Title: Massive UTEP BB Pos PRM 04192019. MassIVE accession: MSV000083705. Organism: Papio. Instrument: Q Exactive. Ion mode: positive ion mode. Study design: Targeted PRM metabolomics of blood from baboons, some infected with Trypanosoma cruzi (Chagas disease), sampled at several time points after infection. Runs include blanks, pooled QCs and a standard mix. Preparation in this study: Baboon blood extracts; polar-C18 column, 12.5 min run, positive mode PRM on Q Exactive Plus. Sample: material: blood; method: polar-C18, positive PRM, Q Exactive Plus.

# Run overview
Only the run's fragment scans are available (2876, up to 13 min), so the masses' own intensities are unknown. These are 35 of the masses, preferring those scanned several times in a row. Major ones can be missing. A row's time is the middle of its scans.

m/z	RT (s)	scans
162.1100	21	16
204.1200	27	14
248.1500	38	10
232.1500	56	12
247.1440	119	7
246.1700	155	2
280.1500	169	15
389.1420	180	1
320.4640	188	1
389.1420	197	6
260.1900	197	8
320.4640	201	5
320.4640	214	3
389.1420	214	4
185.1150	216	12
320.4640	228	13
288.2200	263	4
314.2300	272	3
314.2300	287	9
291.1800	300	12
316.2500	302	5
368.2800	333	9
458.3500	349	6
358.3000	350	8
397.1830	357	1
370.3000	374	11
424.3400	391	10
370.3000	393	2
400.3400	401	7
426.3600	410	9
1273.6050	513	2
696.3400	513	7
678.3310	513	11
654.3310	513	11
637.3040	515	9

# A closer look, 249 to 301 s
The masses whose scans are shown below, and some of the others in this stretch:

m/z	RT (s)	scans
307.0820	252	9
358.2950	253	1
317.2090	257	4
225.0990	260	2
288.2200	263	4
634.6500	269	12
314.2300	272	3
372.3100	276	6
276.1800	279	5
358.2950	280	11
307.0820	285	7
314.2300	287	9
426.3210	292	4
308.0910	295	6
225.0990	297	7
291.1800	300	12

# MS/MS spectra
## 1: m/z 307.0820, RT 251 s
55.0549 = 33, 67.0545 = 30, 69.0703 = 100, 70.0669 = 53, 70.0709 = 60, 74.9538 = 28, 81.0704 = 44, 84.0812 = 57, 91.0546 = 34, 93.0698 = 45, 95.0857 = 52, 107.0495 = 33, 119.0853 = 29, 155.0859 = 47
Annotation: Composition C16H11N4O3+; not identified further. This scan alone may not settle the call.

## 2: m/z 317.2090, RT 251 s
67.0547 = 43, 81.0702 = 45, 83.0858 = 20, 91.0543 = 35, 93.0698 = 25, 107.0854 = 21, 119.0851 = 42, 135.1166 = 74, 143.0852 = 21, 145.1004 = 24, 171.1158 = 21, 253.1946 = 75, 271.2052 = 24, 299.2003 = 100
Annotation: Precursor loses H2O to 299.2003, CH2O2 to 271.2052, CH2O2 + H2O to 253.1946. Small ions: 91.0543 C7H7+, 83.0858 C6H11+, 81.0702 C6H9+, 67.0547 C5H7+. Possible markers: 91.0543 (benzyl or tropylium). No confident formula. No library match.

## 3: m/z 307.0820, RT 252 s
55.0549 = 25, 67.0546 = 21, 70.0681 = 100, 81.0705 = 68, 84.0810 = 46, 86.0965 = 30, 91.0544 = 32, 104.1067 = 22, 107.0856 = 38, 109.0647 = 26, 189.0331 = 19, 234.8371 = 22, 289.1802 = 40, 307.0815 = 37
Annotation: Composition C16H11N4O3+; not identified further. This scan alone may not settle the call.

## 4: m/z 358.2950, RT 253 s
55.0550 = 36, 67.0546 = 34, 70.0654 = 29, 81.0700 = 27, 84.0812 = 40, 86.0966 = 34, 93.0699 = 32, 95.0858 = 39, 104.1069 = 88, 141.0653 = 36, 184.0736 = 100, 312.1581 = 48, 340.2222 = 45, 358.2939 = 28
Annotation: Small ions: 104.1069 C5H14NO+, 95.0858 C7H11+, 93.0699 C7H9+, 86.0966 C5H12N+, 84.0812 C5H10N+, 81.0700 C6H9+, 70.0654 C4H8N+, 67.0546 C5H7+, 55.0550 C4H7+. Possible markers: 104.1069 (choline), 84.0812 (lysine or pipecolate immonium), 70.0654 (proline immonium). No confident formula. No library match.

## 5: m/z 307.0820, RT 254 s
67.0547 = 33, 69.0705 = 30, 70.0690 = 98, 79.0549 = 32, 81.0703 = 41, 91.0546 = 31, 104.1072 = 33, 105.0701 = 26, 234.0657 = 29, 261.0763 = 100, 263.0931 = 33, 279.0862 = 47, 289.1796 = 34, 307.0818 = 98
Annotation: C16H11N4O3+; most likely C16H10N4O3 as [M+H]+. No structure assigned.

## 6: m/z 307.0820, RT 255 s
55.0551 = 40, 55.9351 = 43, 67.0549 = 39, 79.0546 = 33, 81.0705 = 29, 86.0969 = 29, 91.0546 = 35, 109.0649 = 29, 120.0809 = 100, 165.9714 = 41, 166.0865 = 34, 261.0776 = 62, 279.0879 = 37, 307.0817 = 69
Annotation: Precursor loses CO to 279.0879, CH2O2 to 261.0776. Small ions: 120.0809 C8H10N+, 91.0546 C7H7+, 86.0969 C5H12N+, 81.0705 C6H9+, 79.0546 C6H7+, 67.0549 C5H7+, 55.0551 C4H7+. Possible markers: 120.0809 (phenylalanine immonium), 91.0546 (benzyl or tropylium), 86.0969 (leucine or isoleucine immonium). No confident formula. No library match.

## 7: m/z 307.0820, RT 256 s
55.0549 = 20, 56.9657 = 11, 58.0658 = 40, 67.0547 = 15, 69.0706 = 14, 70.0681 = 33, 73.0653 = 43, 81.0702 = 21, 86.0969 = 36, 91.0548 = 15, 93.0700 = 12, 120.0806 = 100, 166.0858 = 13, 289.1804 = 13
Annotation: Small ions: 93.0700 C7H9+, 91.0548 C7H7+, 86.0969 C5H12N+, 81.0702 C6H9+, 69.0706 C5H9+, 67.0547 C5H7+, 58.0658 C3H8N+, 55.0549 C4H7+. Possible markers: 86.0969 (leucine or isoleucine immonium). No confident formula. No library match.

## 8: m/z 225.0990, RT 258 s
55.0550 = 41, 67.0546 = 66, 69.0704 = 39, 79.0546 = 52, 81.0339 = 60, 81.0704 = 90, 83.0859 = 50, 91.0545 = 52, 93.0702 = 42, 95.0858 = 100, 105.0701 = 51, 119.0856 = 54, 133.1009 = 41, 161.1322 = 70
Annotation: Small ions: 119.0856 C9H11+, 105.0701 C8H9+, 95.0858 C7H11+, 93.0702 C7H9+, 91.0545 C7H7+, 83.0859 C6H11+, 81.0704 C6H9+, 79.0546 C6H7+, 69.0704 C5H9+, 67.0546 C5H7+, 55.0550 C4H7+. Possible markers: 91.0545 (benzyl or tropylium). No confident formula. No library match.

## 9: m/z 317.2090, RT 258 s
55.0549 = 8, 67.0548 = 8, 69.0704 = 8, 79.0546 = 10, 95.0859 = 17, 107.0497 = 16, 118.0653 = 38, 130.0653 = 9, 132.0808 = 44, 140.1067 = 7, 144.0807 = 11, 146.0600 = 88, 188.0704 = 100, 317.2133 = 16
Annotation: Best ion formula, uncertain: C20H29O3+. This scan alone may not settle the call. Some main peaks are unassigned, so the spectrum may be mixed.

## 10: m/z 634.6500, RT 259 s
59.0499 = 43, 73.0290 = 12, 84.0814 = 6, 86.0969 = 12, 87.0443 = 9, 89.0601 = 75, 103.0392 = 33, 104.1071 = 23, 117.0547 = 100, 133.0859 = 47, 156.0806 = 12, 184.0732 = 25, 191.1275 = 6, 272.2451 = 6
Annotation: Small ions: 117.0547 C5H9O3+, 104.1071 C5H14NO+, 103.0392 C4H7O3+, 89.0601 C4H9O2+, 87.0443 C4H7O2+, 86.0969 C5H12N+, 84.0814 C5H10N+, 73.0290 C3H5O2+, 59.0499 C3H7O+. Possible markers: 104.1071 (choline), 89.0601 (polyethylene glycol unit). No confident formula. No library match.

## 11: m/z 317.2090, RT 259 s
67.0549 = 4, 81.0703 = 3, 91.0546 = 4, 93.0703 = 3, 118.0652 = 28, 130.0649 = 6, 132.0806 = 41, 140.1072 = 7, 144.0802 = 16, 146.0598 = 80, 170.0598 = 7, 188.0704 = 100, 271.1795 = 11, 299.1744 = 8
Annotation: Best ion formula, uncertain: C20H29O3+. This scan alone may not settle the call. Some main peaks are unassigned, so the spectrum may be mixed.

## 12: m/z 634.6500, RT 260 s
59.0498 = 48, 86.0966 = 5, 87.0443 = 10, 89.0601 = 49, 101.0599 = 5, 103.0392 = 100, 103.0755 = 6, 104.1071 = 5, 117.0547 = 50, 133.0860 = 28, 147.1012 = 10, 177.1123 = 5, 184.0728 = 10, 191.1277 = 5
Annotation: Small ions: 117.0547 C5H9O3+, 104.1071 C5H14NO+, 103.0392 C4H7O3+, 89.0601 C4H9O2+, 87.0443 C4H7O2+, 86.0966 C5H12N+, 59.0498 C3H7O+. Possible markers: 89.0601 (polyethylene glycol unit). No confident formula. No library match.

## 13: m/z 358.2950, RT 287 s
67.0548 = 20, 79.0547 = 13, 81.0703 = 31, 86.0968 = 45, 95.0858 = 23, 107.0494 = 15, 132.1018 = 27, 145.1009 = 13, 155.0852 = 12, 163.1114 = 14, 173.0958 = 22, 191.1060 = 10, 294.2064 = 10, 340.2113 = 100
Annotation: Composition C20H40NO4+; not identified further. This scan alone may not settle the call.
Peak formulas, by exact mass:
  191.1060 C12H15O2+
  173.0958 C12H13O+
  163.1114 C11H15O+
  155.0852 C12H11+
  145.1009 C11H13+
  132.1018 C6H14NO2+
  107.0494 C7H7O+
  95.0858 C7H11+
  86.0968 C5H12N+
  81.0703 C6H9+
  79.0547 C6H7+
  67.0548 C5H7+

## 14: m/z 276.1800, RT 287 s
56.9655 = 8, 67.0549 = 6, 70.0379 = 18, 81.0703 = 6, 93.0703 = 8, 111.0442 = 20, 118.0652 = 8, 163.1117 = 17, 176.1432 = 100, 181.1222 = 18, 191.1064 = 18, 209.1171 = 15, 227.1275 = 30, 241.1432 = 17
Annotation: Best ion formula, uncertain: C13H26NO5+. This scan alone may not settle the call.
Peak formulas, by exact mass:
  241.1432 C13H21O4+ (loss of H2O + NH3)
  227.1275 C12H19O4+
  209.1171 C12H17O3+
  191.1064 C12H15O2+
  181.1222 C11H17O2+
  176.1432 C12H18N+
  163.1117 C11H15O+
  118.0652 C8H8N+
  111.0442 C6H7O2+
  93.0703 C7H9+
  81.0703 C6H9+
  67.0549 C5H7+

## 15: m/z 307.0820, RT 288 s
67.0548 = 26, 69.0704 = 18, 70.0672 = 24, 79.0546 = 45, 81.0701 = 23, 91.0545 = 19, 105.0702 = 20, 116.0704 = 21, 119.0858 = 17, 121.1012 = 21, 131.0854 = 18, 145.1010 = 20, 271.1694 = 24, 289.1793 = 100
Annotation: Best ion formula, uncertain: C15H15O7+. This spectrum alone may not be enough to confirm it.

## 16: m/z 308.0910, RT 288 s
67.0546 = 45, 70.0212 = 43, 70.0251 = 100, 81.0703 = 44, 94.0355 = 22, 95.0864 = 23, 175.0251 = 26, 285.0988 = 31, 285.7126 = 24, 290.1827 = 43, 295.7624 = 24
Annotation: Small ions: 95.0864 C7H11+, 81.0703 C6H9+, 67.0546 C5H7+. No confident formula. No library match.

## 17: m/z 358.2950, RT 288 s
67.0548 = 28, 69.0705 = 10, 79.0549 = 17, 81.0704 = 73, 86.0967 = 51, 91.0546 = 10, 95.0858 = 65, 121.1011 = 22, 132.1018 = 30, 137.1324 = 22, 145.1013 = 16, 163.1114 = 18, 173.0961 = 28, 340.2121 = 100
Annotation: Composition C20H40NO4+; not identified further. This scan alone may not settle the call.
Peak formulas, by exact mass:
  173.0961 C12H13O+
  163.1114 C11H15O+
  145.1013 C11H13+
  137.1324 C10H17+
  132.1018 C6H14NO2+
  121.1011 C9H13+
  95.0858 C7H11+
  91.0546 C7H7+
  86.0967 C5H12N+
  81.0704 C6H9+
  79.0549 C6H7+
  69.0705 C5H9+
  67.0548 C5H7+

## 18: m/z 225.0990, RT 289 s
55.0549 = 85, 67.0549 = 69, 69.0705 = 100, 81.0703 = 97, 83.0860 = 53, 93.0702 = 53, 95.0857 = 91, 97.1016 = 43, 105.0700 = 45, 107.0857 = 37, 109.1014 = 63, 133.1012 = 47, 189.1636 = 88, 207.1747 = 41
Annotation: Small ions: 109.1014 C8H13+, 107.0857 C8H11+, 105.0700 C8H9+, 95.0857 C7H11+, 93.0702 C7H9+, 83.0860 C6H11+, 81.0703 C6H9+, 69.0705 C5H9+, 67.0549 C5H7+, 55.0549 C4H7+. No confident formula. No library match. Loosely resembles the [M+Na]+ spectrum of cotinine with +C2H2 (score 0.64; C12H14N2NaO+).

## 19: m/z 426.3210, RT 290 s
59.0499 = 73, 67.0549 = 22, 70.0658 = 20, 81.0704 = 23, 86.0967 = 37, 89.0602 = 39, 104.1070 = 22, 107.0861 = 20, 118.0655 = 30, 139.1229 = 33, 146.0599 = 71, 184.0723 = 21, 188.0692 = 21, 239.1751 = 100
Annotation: Best ion formula, uncertain: C24H44NO5+. This scan alone may not settle the call.
Ranked candidates for C24H40O5 [M+NH4]+:
  10% Muricholic acid, CC(CCC(=O)O)C1CCC2C3C(O)C(O)C4CC(O)CCC4(C)C3CCC12C
  90% something else
Peak formulas, by exact mass:
  146.0599 C9H8NO+
  118.0655 C8H8N+
  107.0861 C8H11+
  104.1070 C5H14NO+
  86.0967 C5H12N+
  81.0704 C6H9+
  70.0658 C4H8N+
  67.0549 C5H7+
  59.0499 C3H7O+

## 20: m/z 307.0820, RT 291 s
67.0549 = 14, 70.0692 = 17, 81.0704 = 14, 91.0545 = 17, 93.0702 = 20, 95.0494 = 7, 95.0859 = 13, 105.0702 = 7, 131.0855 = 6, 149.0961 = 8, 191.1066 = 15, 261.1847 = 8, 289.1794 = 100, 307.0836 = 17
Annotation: Best ion formula, uncertain: C15H15O7+. This spectrum alone may not be enough to confirm it.

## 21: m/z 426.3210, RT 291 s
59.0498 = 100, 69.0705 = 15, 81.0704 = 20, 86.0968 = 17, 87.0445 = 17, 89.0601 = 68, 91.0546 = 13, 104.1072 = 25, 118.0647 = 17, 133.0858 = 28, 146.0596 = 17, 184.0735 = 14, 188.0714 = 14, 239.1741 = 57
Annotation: Composition C24H44NO5+; not identified further. Likely class: Steroids and steroid derivatives. This scan alone may not settle the call.
Peak formulas, by exact mass:
  188.0714 C11H10NO2+
  91.0546 C7H7+
  87.0445 C4H7O2+
  81.0704 C6H9+
  69.0705 C5H9+
  59.0498 C3H7O+

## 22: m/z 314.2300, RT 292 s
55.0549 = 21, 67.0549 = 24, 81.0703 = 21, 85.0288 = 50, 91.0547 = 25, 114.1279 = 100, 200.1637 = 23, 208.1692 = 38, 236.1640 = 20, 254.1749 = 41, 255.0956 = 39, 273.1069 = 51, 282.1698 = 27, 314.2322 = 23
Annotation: Best ion formula, uncertain: C17H32NO4+.
Peak formulas, by exact mass:
  314.2322 C17H32NO4+ precursor
  254.1749 C14H24NO3+ (loss of C3H8O)
  236.1640 C14H22NO2+
  208.1692 C13H22NO+
  200.1637 C11H22NO2+
  114.1279 C7H16N+
  91.0547 C7H7+
  85.0288 C4H5O2+
  81.0703 C6H9+
  67.0549 C5H7+
  55.0549 C4H7+

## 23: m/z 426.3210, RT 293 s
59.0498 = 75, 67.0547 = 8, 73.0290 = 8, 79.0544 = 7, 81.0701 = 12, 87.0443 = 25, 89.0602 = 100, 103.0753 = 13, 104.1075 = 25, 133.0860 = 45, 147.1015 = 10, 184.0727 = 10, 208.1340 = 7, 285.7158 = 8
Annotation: Best ion formula, uncertain: C24H44NO5+.
Peak formulas, by exact mass:
  208.1340 C12H18NO2+
  147.1015 C7H15O3+
  104.1075 C5H14NO+
  103.0753 C5H11O2+
  87.0443 C4H7O2+
  81.0701 C6H9+
  79.0544 C6H7+
  73.0290 C3H5O2+
  67.0547 C5H7+
  59.0498 C3H7O+

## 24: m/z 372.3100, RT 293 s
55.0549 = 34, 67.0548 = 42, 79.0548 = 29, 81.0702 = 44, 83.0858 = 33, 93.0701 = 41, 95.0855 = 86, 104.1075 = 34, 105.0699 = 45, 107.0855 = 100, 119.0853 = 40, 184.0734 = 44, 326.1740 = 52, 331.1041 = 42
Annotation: Small ions: 104.1075 C5H14NO+, 93.0701 C7H9+, 83.0858 C6H11+, 81.0702 C6H9+, 79.0548 C6H7+, 67.0548 C5H7+, 55.0549 C4H7+. Possible markers: 104.1075 (choline). No confident formula. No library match.

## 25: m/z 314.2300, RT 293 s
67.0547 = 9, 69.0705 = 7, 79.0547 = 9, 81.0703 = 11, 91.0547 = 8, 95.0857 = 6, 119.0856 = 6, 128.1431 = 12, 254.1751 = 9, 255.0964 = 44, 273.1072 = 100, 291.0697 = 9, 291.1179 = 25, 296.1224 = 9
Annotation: Best ion formula, uncertain: C17H32NO4+. This scan alone may not settle the call. Some main peaks are unassigned, so the spectrum may be mixed.

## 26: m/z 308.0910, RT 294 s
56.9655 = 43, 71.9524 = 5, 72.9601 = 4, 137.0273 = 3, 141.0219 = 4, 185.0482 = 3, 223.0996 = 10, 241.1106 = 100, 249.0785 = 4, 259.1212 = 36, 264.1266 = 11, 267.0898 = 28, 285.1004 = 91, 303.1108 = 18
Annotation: Reads as metal adduct ion.

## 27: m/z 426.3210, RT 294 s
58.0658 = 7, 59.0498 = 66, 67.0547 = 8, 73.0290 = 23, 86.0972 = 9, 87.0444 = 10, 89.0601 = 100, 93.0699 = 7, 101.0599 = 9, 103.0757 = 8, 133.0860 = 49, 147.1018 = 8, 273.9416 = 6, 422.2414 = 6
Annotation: Best ion formula, uncertain: C24H44NO5+.
Peak formulas, by exact mass:
  147.1018 C7H15O3+
  103.0757 C5H11O2+
  101.0599 C5H9O2+
  93.0699 C7H9+
  87.0444 C4H7O2+
  86.0972 C5H12N+
  73.0290 C3H5O2+
  67.0547 C5H7+
  59.0498 C3H7O+
  58.0658 C3H8N+

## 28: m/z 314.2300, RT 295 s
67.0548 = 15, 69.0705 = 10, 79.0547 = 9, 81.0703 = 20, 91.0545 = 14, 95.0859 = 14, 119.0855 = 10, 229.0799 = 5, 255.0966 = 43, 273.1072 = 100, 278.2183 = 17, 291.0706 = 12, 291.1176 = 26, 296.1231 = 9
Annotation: Best ion formula, uncertain: C17H32NO4+. This scan alone may not settle the call. Some main peaks are unassigned, so the spectrum may be mixed.

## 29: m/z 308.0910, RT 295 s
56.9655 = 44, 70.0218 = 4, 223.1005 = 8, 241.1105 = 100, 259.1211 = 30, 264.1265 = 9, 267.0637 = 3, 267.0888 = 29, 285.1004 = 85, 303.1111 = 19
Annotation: Reads as metal adduct ion.

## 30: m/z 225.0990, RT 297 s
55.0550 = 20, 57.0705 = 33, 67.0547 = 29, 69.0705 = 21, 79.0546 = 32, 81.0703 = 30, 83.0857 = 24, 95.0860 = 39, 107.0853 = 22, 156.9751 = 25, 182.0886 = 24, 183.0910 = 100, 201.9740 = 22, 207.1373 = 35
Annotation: Small ions: 95.0860 C7H11+, 83.0857 C6H11+, 81.0703 C6H9+, 79.0546 C6H7+, 69.0705 C5H9+, 67.0547 C5H7+, 57.0705 C4H9+, 55.0550 C4H7+. No confident formula. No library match.

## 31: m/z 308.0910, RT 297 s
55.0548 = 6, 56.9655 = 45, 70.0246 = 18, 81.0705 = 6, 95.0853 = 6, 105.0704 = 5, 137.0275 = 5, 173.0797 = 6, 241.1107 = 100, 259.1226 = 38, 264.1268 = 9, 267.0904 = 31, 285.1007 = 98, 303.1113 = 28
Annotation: Reads as metal adduct ion.

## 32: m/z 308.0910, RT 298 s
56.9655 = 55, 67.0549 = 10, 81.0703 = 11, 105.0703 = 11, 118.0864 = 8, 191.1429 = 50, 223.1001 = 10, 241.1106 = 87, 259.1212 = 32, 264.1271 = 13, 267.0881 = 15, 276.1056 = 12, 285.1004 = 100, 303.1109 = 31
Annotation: Reads as metal adduct ion.

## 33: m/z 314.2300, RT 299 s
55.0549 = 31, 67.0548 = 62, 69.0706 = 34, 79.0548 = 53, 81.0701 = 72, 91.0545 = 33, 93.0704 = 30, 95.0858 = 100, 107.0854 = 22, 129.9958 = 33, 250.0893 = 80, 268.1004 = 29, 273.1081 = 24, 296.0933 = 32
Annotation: Best ion formula, uncertain: C17H32NO4+.
Peak formulas, by exact mass:
  107.0854 C8H11+
  95.0858 C7H11+
  93.0704 C7H9+
  91.0545 C7H7+
  81.0701 C6H9+
  79.0548 C6H7+
  69.0706 C5H9+
  67.0548 C5H7+
  55.0549 C4H7+

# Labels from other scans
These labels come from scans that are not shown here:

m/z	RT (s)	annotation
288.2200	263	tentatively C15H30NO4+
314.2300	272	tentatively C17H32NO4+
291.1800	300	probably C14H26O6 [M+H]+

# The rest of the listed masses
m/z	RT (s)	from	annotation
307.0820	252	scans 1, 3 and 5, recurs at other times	probably C16H10N4O3 [M+H]+ (perhaps background, or a peak's tail)
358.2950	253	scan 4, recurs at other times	unassigned (perhaps background, or a peak's tail)
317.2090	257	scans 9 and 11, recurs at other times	tentatively C20H29O3+ (the spectrum may be mixed) (perhaps background, or a peak's tail)
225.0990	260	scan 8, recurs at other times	unassigned (perhaps background, or a peak's tail)
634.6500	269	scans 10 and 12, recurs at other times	unassigned (perhaps background, or a peak's tail)
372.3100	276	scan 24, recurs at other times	unassigned (perhaps background, or a peak's tail)
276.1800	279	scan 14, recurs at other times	tentatively C13H26NO5+ (perhaps background, or a peak's tail)
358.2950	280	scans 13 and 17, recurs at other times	probably C20H40NO4+ (perhaps background, or a peak's tail)
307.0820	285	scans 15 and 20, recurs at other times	tentatively C15H15O7+ (perhaps background, or a peak's tail)
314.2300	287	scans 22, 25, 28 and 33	tentatively C17H32NO4+
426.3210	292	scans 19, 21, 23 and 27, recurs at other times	tentatively C24H44NO5+ (perhaps background, or a peak's tail)
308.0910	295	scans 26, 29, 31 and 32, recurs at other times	probably a metal adduct ion (perhaps background, or a peak's tail)
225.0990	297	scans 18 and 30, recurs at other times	unassigned (perhaps background, or a peak's tail)